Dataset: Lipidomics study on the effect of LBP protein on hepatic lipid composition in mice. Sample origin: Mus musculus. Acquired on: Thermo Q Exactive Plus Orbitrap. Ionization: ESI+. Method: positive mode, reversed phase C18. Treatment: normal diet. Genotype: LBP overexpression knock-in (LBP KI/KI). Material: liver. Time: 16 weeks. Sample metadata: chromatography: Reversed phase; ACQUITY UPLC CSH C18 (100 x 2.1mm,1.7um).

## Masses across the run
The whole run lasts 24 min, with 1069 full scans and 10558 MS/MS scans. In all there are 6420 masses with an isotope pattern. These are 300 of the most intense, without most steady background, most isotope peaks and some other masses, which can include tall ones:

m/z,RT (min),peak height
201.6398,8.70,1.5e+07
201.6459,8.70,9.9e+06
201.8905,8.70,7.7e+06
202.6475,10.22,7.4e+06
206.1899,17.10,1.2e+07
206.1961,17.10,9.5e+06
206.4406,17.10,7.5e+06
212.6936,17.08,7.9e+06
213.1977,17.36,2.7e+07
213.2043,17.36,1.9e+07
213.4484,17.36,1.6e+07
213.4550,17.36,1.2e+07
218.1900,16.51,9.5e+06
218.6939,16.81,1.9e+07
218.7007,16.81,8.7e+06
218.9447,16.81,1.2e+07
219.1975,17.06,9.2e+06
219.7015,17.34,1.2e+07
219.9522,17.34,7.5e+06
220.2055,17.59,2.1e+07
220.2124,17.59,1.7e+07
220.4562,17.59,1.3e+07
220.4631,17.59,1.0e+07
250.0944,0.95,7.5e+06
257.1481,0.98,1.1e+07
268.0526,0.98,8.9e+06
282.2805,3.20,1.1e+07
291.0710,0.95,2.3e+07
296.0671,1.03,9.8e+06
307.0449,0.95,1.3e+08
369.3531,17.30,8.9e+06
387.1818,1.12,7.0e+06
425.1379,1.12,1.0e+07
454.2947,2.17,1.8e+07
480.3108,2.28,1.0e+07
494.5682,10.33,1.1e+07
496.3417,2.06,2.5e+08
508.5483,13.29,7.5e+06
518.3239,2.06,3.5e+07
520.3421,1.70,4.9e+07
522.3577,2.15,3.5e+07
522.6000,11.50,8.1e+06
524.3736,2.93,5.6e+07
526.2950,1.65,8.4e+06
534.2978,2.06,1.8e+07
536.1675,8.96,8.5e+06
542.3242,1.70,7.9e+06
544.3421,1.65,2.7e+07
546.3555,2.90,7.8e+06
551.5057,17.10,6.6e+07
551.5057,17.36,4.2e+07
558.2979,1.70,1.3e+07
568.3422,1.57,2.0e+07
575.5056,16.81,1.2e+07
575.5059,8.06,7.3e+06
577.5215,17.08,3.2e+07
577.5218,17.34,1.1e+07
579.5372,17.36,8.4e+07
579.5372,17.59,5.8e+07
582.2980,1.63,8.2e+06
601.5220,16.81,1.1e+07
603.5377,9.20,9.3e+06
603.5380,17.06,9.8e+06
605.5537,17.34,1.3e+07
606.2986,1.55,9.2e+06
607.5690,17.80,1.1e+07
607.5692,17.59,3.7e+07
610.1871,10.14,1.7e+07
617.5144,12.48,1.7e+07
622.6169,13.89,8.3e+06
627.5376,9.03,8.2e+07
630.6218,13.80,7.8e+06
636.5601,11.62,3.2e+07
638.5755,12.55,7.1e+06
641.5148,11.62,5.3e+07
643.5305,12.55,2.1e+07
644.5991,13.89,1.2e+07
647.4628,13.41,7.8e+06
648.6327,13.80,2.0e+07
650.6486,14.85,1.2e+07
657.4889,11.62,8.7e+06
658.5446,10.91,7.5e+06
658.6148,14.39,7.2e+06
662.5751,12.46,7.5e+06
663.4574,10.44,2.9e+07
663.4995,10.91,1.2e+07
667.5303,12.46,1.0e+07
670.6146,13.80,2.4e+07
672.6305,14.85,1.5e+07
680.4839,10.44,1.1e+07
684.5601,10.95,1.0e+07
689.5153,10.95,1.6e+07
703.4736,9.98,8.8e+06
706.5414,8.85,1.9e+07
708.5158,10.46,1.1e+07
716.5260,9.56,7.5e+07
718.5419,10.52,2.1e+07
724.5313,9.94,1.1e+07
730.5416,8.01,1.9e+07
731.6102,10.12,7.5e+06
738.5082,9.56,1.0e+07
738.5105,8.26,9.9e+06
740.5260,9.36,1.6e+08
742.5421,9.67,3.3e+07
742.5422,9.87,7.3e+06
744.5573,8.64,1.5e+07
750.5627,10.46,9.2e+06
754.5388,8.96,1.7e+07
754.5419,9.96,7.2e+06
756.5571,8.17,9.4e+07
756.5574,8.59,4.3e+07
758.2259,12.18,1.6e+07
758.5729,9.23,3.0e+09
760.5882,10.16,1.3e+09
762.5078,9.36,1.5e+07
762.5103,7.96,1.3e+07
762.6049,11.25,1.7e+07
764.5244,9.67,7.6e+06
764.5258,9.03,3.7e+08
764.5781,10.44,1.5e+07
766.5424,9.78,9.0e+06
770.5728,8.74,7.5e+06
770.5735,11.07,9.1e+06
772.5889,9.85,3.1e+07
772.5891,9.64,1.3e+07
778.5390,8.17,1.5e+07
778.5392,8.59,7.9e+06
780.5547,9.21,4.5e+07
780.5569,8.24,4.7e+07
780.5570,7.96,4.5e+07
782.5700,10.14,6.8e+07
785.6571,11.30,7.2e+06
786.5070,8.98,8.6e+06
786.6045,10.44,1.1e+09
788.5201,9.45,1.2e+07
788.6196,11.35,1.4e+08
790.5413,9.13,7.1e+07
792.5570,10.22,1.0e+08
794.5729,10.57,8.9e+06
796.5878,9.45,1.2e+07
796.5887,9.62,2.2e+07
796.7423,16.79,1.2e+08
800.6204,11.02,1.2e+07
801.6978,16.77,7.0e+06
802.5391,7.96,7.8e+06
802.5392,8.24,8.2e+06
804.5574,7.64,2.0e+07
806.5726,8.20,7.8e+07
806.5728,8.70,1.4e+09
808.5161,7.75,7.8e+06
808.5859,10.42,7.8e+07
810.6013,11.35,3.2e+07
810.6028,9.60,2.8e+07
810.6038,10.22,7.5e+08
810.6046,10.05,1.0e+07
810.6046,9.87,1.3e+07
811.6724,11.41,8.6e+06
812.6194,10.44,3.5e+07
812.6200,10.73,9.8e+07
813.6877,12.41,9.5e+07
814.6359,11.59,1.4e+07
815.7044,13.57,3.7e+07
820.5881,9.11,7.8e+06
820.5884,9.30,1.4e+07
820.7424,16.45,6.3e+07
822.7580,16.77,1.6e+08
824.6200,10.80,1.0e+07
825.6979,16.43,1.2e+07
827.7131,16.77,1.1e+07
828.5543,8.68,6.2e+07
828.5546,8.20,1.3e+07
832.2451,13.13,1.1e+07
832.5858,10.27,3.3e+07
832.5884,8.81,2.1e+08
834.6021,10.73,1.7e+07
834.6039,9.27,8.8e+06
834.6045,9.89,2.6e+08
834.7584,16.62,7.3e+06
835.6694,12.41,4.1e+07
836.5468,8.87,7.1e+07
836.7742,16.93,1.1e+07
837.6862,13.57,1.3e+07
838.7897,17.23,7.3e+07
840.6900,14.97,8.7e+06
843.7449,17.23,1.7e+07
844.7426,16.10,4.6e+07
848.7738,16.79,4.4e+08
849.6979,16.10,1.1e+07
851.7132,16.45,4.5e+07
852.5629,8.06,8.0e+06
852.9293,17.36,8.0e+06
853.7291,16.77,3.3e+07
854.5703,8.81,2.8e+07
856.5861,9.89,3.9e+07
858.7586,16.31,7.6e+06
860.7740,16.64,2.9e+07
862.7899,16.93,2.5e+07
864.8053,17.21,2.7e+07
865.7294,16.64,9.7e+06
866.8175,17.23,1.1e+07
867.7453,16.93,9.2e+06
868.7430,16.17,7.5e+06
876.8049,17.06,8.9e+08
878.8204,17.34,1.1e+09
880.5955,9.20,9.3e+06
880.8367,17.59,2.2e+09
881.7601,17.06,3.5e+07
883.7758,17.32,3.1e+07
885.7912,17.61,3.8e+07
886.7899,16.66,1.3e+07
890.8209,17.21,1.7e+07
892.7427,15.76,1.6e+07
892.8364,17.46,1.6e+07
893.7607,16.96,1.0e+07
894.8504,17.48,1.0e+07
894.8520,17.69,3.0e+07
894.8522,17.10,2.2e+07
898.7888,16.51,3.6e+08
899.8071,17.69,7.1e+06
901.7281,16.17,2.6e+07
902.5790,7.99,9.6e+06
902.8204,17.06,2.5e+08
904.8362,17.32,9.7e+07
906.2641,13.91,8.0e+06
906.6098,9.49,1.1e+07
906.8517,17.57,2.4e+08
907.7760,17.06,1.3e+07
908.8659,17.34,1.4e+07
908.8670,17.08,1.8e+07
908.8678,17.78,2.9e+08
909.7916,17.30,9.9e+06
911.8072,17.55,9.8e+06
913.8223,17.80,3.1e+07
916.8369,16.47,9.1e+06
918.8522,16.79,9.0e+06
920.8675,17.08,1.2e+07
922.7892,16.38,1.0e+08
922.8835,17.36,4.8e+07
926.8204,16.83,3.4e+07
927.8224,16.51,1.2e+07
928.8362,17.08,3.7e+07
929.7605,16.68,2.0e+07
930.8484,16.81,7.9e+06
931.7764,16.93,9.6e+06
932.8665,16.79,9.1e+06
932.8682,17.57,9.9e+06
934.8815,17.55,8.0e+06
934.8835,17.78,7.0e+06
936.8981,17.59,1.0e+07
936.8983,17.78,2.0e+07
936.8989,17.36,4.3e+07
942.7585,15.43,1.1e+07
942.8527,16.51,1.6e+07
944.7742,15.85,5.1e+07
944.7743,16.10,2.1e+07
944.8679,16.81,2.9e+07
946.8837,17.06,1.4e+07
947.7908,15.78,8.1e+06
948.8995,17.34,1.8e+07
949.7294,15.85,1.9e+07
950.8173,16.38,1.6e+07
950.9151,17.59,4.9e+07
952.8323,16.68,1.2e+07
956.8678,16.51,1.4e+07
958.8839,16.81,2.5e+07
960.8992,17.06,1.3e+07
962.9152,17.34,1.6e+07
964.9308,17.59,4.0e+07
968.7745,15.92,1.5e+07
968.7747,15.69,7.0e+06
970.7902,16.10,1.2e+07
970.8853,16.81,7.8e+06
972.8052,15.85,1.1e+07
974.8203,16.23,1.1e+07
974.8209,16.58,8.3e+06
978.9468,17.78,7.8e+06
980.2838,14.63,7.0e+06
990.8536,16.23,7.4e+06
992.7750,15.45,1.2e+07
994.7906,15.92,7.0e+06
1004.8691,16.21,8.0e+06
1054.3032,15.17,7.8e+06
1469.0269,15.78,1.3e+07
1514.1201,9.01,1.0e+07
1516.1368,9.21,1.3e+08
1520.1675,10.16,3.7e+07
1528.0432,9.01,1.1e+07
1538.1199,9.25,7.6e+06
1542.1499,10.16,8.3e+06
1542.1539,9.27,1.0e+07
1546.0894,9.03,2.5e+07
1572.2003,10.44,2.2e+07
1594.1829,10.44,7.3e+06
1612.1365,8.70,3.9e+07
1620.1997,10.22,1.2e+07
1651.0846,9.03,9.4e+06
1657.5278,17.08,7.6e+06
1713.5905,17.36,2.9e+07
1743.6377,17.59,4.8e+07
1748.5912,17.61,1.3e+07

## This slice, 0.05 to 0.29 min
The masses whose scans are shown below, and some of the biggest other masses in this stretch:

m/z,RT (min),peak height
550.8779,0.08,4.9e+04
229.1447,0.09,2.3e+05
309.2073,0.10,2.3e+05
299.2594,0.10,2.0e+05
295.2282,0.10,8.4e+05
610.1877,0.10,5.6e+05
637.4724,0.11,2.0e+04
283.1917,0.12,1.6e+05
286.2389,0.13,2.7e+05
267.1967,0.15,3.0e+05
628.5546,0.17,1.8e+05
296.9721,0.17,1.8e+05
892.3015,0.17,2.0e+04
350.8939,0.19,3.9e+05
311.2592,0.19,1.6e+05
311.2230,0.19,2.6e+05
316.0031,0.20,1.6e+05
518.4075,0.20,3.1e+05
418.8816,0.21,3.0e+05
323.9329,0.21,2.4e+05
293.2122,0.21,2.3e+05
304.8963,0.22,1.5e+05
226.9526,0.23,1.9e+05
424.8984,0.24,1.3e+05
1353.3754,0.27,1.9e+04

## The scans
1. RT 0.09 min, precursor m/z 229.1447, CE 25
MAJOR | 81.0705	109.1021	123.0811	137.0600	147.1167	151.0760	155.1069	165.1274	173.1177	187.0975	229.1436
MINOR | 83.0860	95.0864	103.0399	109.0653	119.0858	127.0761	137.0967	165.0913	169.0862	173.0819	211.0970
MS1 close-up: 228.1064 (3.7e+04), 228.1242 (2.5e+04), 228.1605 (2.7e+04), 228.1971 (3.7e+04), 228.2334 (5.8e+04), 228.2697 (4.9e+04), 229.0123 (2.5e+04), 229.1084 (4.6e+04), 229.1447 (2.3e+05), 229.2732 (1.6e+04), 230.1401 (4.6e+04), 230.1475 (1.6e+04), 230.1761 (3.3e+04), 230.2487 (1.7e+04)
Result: Losses from the precursor: C3H6 to 187.0975. By mass alone: 127.0761 C7H11O2+, 123.0811 C8H11O+, 109.1021 C8H13+, 95.0864 C7H11+, 83.0860 C6H11+, 81.0705 C6H9+.

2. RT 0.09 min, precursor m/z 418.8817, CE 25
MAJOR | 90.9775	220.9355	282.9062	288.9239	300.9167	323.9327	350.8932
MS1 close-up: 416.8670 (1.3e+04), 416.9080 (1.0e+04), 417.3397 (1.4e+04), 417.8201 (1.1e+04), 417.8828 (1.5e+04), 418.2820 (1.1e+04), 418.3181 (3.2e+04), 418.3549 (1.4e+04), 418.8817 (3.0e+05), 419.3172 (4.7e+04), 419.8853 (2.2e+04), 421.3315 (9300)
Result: Likely inorganic or metal-containing ion.

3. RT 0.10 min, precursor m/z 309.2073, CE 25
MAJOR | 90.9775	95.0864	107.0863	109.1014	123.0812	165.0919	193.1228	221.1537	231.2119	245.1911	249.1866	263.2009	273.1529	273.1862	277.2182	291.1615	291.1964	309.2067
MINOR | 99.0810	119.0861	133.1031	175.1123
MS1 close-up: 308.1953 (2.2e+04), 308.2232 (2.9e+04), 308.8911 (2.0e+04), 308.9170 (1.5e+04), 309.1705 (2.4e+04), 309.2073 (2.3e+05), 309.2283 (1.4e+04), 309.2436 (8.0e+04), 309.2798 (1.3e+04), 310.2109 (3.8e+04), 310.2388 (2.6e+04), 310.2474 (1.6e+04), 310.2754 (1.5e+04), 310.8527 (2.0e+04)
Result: Ion formula C18H29O4+; adduct and structure open.

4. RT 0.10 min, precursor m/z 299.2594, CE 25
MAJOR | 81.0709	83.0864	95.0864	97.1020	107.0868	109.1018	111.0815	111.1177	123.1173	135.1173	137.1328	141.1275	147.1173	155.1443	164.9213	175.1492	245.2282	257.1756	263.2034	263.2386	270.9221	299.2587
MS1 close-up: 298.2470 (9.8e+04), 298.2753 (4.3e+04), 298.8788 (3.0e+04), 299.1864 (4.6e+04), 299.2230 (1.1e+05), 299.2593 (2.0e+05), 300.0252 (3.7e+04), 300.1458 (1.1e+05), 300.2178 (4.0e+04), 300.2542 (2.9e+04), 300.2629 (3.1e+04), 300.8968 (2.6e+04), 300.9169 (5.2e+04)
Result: C18H35O3+; most likely C18H34O3 as [M+H]+. No structure assigned. The spectrum may be mixed.
Fragment ions:
- 81.0709 C6H9+
- 83.0864 C6H11+
- 95.0864 C7H11+
- 97.1020 C7H13+
- 107.0868 C8H11+
- 109.1018 C8H13+
- 111.0815 C7H11O+
- 111.1177 C8H15+
- 123.1173 C9H15+
- 135.1173 C10H15+
- 137.1328 C10H17+
- 147.1173 C11H15+
- 155.1443 C10H19O+
- 245.2282 C18H29+
- 263.2386 C18H31O+
- 299.2587 C18H35O3+ precursor
Ranked candidates for C18H34O3 [M+H]+:
- FA 18:1+1O, CCCCCCCCC1OC1CCCCCCCC(=O)O, p=0.22
- 10-Oxooctadecanoic acid, CCCCCCCCC(=O)CCCCCCCCC(=O)O, p=0.05
- 12-Oxooctadecanoic acid, CCCCCCC(=O)CCCCCCCCCCC(=O)O, p=0.04
- other, p=0.69

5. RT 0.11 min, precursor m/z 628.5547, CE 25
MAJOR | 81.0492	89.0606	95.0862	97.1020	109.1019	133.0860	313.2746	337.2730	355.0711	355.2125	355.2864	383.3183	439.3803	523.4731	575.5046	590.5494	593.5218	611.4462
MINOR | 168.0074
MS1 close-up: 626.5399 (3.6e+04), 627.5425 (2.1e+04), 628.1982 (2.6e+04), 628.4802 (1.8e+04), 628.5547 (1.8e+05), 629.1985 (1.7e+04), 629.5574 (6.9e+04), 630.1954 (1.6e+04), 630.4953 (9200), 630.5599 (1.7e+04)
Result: Ion formula C37H74NO6+; adduct and structure open. This scan alone may not settle the call.

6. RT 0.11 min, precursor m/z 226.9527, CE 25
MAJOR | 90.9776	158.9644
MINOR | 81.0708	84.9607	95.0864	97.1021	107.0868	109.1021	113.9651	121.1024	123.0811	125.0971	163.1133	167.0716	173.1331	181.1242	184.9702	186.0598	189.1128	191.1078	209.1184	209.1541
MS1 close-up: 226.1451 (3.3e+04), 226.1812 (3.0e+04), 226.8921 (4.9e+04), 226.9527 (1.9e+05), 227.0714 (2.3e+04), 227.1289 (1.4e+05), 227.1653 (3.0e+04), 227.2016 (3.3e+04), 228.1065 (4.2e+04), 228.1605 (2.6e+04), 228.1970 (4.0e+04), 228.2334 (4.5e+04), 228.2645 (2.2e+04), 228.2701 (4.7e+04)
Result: Unassigned. The spectrum may be mixed.

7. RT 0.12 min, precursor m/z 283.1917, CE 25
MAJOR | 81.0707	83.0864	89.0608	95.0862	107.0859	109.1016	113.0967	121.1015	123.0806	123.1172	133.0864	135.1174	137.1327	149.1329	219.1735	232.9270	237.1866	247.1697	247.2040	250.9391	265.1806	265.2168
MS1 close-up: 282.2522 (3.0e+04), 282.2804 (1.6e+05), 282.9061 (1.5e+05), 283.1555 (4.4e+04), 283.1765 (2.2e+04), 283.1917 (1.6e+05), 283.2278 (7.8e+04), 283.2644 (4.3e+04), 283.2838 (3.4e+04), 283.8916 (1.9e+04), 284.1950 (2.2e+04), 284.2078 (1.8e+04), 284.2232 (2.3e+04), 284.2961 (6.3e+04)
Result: C16H27O4+; most likely C16H26O4 as [M+H]+. No structure assigned. The spectrum may be mixed.
Fragment ions:
- 81.0707 C6H9+
- 83.0864 C6H11+
- 95.0862 C7H11+
- 107.0859 C8H11+
- 109.1016 C8H13+
- 113.0967 C7H13O+
- 121.1015 C9H13+
- 123.0806 C8H11O+
- 123.1172 C9H15+
- 135.1174 C10H15+
- 137.1327 C10H17+
- 149.1329 C11H17+
- 237.1866 C15H25O2+

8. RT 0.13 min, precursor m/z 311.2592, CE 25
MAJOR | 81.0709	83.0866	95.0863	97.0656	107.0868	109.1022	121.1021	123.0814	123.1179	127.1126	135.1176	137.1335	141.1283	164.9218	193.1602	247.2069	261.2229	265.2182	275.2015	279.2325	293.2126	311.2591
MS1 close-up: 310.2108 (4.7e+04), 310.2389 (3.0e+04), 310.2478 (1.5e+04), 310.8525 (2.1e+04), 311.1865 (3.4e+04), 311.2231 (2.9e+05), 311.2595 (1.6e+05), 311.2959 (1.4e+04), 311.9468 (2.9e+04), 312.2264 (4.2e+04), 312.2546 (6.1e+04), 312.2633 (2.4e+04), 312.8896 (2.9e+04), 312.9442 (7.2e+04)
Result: Best ion formula, uncertain: C19H35O3+. This spectrum alone may not be enough to confirm it. The spectrum may be mixed.
Fragment ions:
- 81.0709 C6H9+
- 83.0866 C6H11+
- 95.0863 C7H11+
- 97.0656 C6H9O+
- 107.0868 C8H11+
- 109.1022 C8H13+
- 121.1021 C9H13+
- 123.0814 C8H11O+
- 123.1179 C9H15+
- 127.1126 C8H15O+
- 135.1176 C10H15+
- 137.1335 C10H17+
- 141.1283 C9H17O+
- 193.1602 C13H21O+
- 247.2069 C17H27O+
- 261.2229 C18H29O+
- 265.2182 C17H29O2+
- 311.2591 C19H35O3+ precursor

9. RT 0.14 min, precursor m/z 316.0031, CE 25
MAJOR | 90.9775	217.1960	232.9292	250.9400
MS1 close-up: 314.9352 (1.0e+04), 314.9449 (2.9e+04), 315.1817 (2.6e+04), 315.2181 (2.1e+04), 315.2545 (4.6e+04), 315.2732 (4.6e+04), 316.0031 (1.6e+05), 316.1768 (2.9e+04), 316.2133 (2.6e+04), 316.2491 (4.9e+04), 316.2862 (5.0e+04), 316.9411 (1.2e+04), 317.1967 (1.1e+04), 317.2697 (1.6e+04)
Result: Likely inorganic or metal-containing ion.

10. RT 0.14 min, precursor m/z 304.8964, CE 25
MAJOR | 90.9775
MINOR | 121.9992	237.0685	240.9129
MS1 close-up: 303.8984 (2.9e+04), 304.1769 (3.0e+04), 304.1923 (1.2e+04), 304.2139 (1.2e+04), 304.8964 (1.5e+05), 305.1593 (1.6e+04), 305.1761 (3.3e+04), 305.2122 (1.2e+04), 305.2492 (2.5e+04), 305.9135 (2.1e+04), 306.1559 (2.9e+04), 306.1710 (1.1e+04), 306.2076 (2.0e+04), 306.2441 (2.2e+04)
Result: Likely inorganic or metal-containing ion. This scan alone may not settle the call.

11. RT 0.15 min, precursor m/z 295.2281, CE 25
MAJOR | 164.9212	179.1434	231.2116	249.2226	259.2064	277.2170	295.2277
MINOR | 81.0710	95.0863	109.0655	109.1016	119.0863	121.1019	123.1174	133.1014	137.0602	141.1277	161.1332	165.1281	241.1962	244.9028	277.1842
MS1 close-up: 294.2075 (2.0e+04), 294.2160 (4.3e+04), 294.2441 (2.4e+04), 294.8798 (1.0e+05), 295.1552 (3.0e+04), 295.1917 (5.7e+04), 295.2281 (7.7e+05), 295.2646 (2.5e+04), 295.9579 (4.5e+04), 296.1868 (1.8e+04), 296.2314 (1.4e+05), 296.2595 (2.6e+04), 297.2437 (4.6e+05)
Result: Ion formula C18H31O3+; adduct and structure open.

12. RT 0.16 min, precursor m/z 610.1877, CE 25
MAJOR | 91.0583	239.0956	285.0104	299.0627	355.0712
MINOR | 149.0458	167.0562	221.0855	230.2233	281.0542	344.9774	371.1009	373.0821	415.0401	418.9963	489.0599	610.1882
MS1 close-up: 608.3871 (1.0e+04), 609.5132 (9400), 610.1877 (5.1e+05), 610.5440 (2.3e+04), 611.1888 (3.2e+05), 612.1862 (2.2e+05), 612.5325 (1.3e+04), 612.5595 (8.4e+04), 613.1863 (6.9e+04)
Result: Likely siloxane background ion.

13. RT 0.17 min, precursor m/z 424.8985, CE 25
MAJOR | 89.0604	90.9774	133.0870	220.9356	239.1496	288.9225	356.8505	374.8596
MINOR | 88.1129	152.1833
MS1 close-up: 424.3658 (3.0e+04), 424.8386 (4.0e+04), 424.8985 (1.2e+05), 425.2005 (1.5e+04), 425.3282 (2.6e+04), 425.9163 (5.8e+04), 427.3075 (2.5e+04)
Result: By mass alone: 133.0870 C6H13O3+, 89.0604 C4H9O2+, 88.1129 C5H14N+.

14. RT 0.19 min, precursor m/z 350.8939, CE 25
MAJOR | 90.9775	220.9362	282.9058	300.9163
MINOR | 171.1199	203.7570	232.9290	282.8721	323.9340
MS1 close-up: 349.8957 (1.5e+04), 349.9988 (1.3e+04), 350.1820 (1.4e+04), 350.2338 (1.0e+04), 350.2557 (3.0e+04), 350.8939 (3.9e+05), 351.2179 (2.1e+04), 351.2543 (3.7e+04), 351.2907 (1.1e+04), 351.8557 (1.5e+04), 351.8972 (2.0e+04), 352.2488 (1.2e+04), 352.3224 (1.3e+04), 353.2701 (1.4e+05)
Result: Likely inorganic or metal-containing ion.

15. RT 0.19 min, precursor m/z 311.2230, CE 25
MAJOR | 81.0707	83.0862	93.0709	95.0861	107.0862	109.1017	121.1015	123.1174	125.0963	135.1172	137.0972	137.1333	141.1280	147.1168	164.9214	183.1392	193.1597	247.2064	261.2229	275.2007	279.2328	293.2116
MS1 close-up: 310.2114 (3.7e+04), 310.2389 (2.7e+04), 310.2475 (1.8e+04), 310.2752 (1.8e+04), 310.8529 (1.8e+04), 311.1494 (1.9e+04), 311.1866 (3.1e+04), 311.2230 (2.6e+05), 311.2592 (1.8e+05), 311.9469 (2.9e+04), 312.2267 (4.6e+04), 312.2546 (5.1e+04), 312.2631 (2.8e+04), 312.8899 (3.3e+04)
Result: Ion formula C18H31O4+; adduct and structure open. The spectrum may be mixed.
Fragment ions:
- 81.0707 C6H9+
- 83.0862 C6H11+
- 93.0709 C7H9+
- 95.0861 C7H11+
- 107.0862 C8H11+
- 109.1017 C8H13+
- 121.1015 C9H13+
- 123.1174 C9H15+
- 125.0963 C8H13O+
- 135.1172 C10H15+
- 137.0972 C9H13O+
- 137.1333 C10H17+
- 141.1280 C9H17O+
- 183.1392 C11H19O2+
- 193.1597 C13H21O+

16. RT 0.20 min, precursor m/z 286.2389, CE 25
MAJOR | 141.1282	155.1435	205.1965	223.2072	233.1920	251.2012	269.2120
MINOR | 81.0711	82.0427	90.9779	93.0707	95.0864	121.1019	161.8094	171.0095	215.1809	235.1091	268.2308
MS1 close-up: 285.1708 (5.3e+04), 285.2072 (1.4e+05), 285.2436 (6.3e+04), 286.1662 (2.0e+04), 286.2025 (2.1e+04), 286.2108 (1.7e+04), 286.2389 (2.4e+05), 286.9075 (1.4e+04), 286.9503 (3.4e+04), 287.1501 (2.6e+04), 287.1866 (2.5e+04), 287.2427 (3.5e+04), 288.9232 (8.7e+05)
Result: Ion formula C16H32NO3+; adduct and structure open. This scan alone may not settle the call.

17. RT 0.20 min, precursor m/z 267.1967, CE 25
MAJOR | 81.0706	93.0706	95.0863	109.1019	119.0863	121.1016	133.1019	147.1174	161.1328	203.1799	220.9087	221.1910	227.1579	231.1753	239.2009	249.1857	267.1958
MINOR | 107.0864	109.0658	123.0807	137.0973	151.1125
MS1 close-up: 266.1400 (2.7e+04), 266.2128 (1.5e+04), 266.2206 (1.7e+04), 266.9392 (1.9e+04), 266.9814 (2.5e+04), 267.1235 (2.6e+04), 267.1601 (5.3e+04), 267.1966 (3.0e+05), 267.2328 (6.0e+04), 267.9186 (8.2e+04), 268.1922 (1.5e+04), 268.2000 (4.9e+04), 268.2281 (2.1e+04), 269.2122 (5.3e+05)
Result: Losses from the precursor: 2 H2O to 231.1753, CH2O2 to 221.1910. By mass alone: 137.0973 C9H13O+, 133.1019 C10H13+, 121.1016 C9H13+, 119.0863 C9H11+, 109.1019 C8H13+, 109.0658 C7H9O+, 107.0864 C8H11+, 95.0863 C7H11+, 93.0706 C7H9+, 81.0706 C6H9+.

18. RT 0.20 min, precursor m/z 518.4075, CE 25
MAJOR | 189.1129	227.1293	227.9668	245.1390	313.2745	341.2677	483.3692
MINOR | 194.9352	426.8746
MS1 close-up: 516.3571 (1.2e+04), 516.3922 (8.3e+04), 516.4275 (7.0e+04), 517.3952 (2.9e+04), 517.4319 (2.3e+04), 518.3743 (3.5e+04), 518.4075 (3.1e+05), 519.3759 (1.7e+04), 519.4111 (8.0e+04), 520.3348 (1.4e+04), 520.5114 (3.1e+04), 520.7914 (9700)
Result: Ion formula C28H56NO7+; adduct and structure open. This scan alone may not settle the call.

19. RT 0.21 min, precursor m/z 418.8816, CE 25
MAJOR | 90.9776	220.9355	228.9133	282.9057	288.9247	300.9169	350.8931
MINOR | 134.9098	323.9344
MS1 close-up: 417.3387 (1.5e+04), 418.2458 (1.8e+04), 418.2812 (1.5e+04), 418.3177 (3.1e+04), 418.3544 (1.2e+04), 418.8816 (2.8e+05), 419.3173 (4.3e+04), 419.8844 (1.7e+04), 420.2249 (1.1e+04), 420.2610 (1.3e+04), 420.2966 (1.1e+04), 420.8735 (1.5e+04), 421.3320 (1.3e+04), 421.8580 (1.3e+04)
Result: Likely inorganic or metal-containing ion.

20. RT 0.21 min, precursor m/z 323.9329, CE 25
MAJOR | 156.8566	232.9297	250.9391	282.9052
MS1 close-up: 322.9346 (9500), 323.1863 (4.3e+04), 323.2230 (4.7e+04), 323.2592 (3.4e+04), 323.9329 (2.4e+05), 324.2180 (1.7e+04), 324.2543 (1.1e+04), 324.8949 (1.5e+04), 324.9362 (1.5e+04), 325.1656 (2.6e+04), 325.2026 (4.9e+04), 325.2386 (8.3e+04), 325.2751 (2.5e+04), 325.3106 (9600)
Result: Likely inorganic or metal-containing ion. This scan alone may not settle the call.

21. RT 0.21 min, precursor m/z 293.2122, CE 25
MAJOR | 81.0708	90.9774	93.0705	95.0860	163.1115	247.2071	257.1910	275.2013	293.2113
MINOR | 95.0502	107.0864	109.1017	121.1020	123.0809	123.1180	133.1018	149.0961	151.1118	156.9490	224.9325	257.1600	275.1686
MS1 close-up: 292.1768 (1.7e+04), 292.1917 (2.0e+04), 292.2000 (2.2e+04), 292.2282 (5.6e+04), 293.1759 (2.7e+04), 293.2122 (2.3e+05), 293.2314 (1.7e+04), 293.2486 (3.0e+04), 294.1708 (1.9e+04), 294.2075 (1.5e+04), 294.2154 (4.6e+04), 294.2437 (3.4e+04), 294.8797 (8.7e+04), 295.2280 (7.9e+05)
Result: Losses from the precursor: 2 H2O to 257.1910, CH2O2 to 247.2071. By mass alone: 133.1018 C10H13+, 123.1180 C9H15+, 121.1020 C9H13+, 109.1017 C8H13+, 107.0864 C8H11+, 95.0860 C7H11+, 95.0502 C6H7O+, 93.0705 C7H9+, 81.0708 C6H9+.

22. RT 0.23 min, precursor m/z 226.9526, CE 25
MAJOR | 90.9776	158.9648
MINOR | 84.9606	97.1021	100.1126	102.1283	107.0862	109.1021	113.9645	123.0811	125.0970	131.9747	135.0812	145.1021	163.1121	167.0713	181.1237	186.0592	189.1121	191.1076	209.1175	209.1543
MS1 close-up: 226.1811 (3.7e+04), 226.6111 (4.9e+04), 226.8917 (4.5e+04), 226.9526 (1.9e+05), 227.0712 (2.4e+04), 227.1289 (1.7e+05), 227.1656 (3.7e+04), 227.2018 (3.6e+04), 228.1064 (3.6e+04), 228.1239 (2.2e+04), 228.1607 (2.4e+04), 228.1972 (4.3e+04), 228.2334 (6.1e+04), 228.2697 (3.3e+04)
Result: Likely salt cluster ion. The spectrum may be mixed.

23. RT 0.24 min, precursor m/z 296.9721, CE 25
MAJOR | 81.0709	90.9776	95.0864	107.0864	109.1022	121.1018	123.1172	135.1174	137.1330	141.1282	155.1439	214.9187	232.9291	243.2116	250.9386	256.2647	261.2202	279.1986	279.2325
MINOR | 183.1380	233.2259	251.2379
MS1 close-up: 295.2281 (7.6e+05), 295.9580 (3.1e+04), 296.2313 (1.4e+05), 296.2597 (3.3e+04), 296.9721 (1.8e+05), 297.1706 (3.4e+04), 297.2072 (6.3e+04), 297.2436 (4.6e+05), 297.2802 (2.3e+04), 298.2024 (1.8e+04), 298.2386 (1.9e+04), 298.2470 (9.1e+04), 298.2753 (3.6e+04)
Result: By mass alone: 95.0864 C7H11+, 81.0709 C6H9+. The spectrum may be mixed.

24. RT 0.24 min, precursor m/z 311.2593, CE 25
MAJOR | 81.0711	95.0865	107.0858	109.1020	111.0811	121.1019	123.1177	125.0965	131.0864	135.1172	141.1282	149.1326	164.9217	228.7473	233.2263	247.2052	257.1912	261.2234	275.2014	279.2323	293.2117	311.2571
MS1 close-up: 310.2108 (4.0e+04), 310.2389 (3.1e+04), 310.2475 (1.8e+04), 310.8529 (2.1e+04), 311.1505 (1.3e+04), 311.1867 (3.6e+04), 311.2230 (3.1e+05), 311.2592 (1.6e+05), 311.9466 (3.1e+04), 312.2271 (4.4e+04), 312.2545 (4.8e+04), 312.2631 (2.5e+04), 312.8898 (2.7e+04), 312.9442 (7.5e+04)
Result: Best ion formula, uncertain: C19H35O3+. This spectrum alone may not be enough to confirm it. The spectrum may be mixed.

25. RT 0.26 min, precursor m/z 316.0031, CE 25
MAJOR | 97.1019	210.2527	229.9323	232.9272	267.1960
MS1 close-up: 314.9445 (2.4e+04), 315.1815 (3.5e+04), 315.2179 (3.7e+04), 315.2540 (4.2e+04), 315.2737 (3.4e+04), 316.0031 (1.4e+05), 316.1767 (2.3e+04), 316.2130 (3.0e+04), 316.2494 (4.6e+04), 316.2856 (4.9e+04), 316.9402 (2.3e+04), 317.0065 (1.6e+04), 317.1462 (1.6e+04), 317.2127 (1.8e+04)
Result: Likely inorganic or metal-containing ion. This scan alone may not settle the call. The spectrum may be mixed.

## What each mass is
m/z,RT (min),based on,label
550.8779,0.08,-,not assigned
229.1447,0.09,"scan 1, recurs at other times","not assigned (perhaps background, or a peak's tail)"
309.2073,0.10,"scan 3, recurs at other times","probably C18H29O4+ (perhaps background, or a peak's tail)"
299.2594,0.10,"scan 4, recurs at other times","probably C18H34O3 [M+H]+ (the spectrum may be mixed) (perhaps background, or a peak's tail)"
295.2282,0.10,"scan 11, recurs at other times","probably C18H31O3+ (perhaps background, or a peak's tail)"
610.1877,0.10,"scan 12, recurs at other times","probably a siloxane background ion (perhaps background, or a peak's tail)"
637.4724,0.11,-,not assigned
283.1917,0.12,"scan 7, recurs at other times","probably C16H26O4 [M+H]+ (the spectrum may be mixed) (perhaps background, or a peak's tail)"
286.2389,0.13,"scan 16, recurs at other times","probably C16H32NO3+ (perhaps background, or a peak's tail)"
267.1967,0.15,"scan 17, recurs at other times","not assigned (perhaps background, or a peak's tail)"
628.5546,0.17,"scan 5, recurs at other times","probably C37H74NO6+ (perhaps background, or a peak's tail)"
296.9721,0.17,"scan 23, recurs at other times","not assigned (perhaps background, or a peak's tail)"
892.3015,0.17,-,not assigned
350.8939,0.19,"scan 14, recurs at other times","probably an inorganic or metal-containing ion (perhaps background, or a peak's tail)"
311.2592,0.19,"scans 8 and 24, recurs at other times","tentatively C19H35O3+ (the spectrum may be mixed) (perhaps background, or a peak's tail)"
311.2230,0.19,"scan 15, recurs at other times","C18H31O4+ (the spectrum may be mixed) (perhaps background, or a peak's tail)"
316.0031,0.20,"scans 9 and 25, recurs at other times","probably an inorganic or metal-containing ion (perhaps background, or a peak's tail)"
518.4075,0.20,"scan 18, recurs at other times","probably C28H56NO7+ (perhaps background, or a peak's tail)"
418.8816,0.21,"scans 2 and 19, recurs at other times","probably an inorganic or metal-containing ion (perhaps background, or a peak's tail)"
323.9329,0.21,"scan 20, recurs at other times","probably an inorganic or metal-containing ion (perhaps background, or a peak's tail)"
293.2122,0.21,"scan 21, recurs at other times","not assigned (perhaps background, or a peak's tail)"
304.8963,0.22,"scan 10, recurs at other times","probably an inorganic or metal-containing ion (perhaps background, or a peak's tail)"
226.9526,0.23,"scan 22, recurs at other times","probably a salt cluster ion (perhaps background, or a peak's tail)"
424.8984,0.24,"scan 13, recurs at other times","not assigned (perhaps background, or a peak's tail)"
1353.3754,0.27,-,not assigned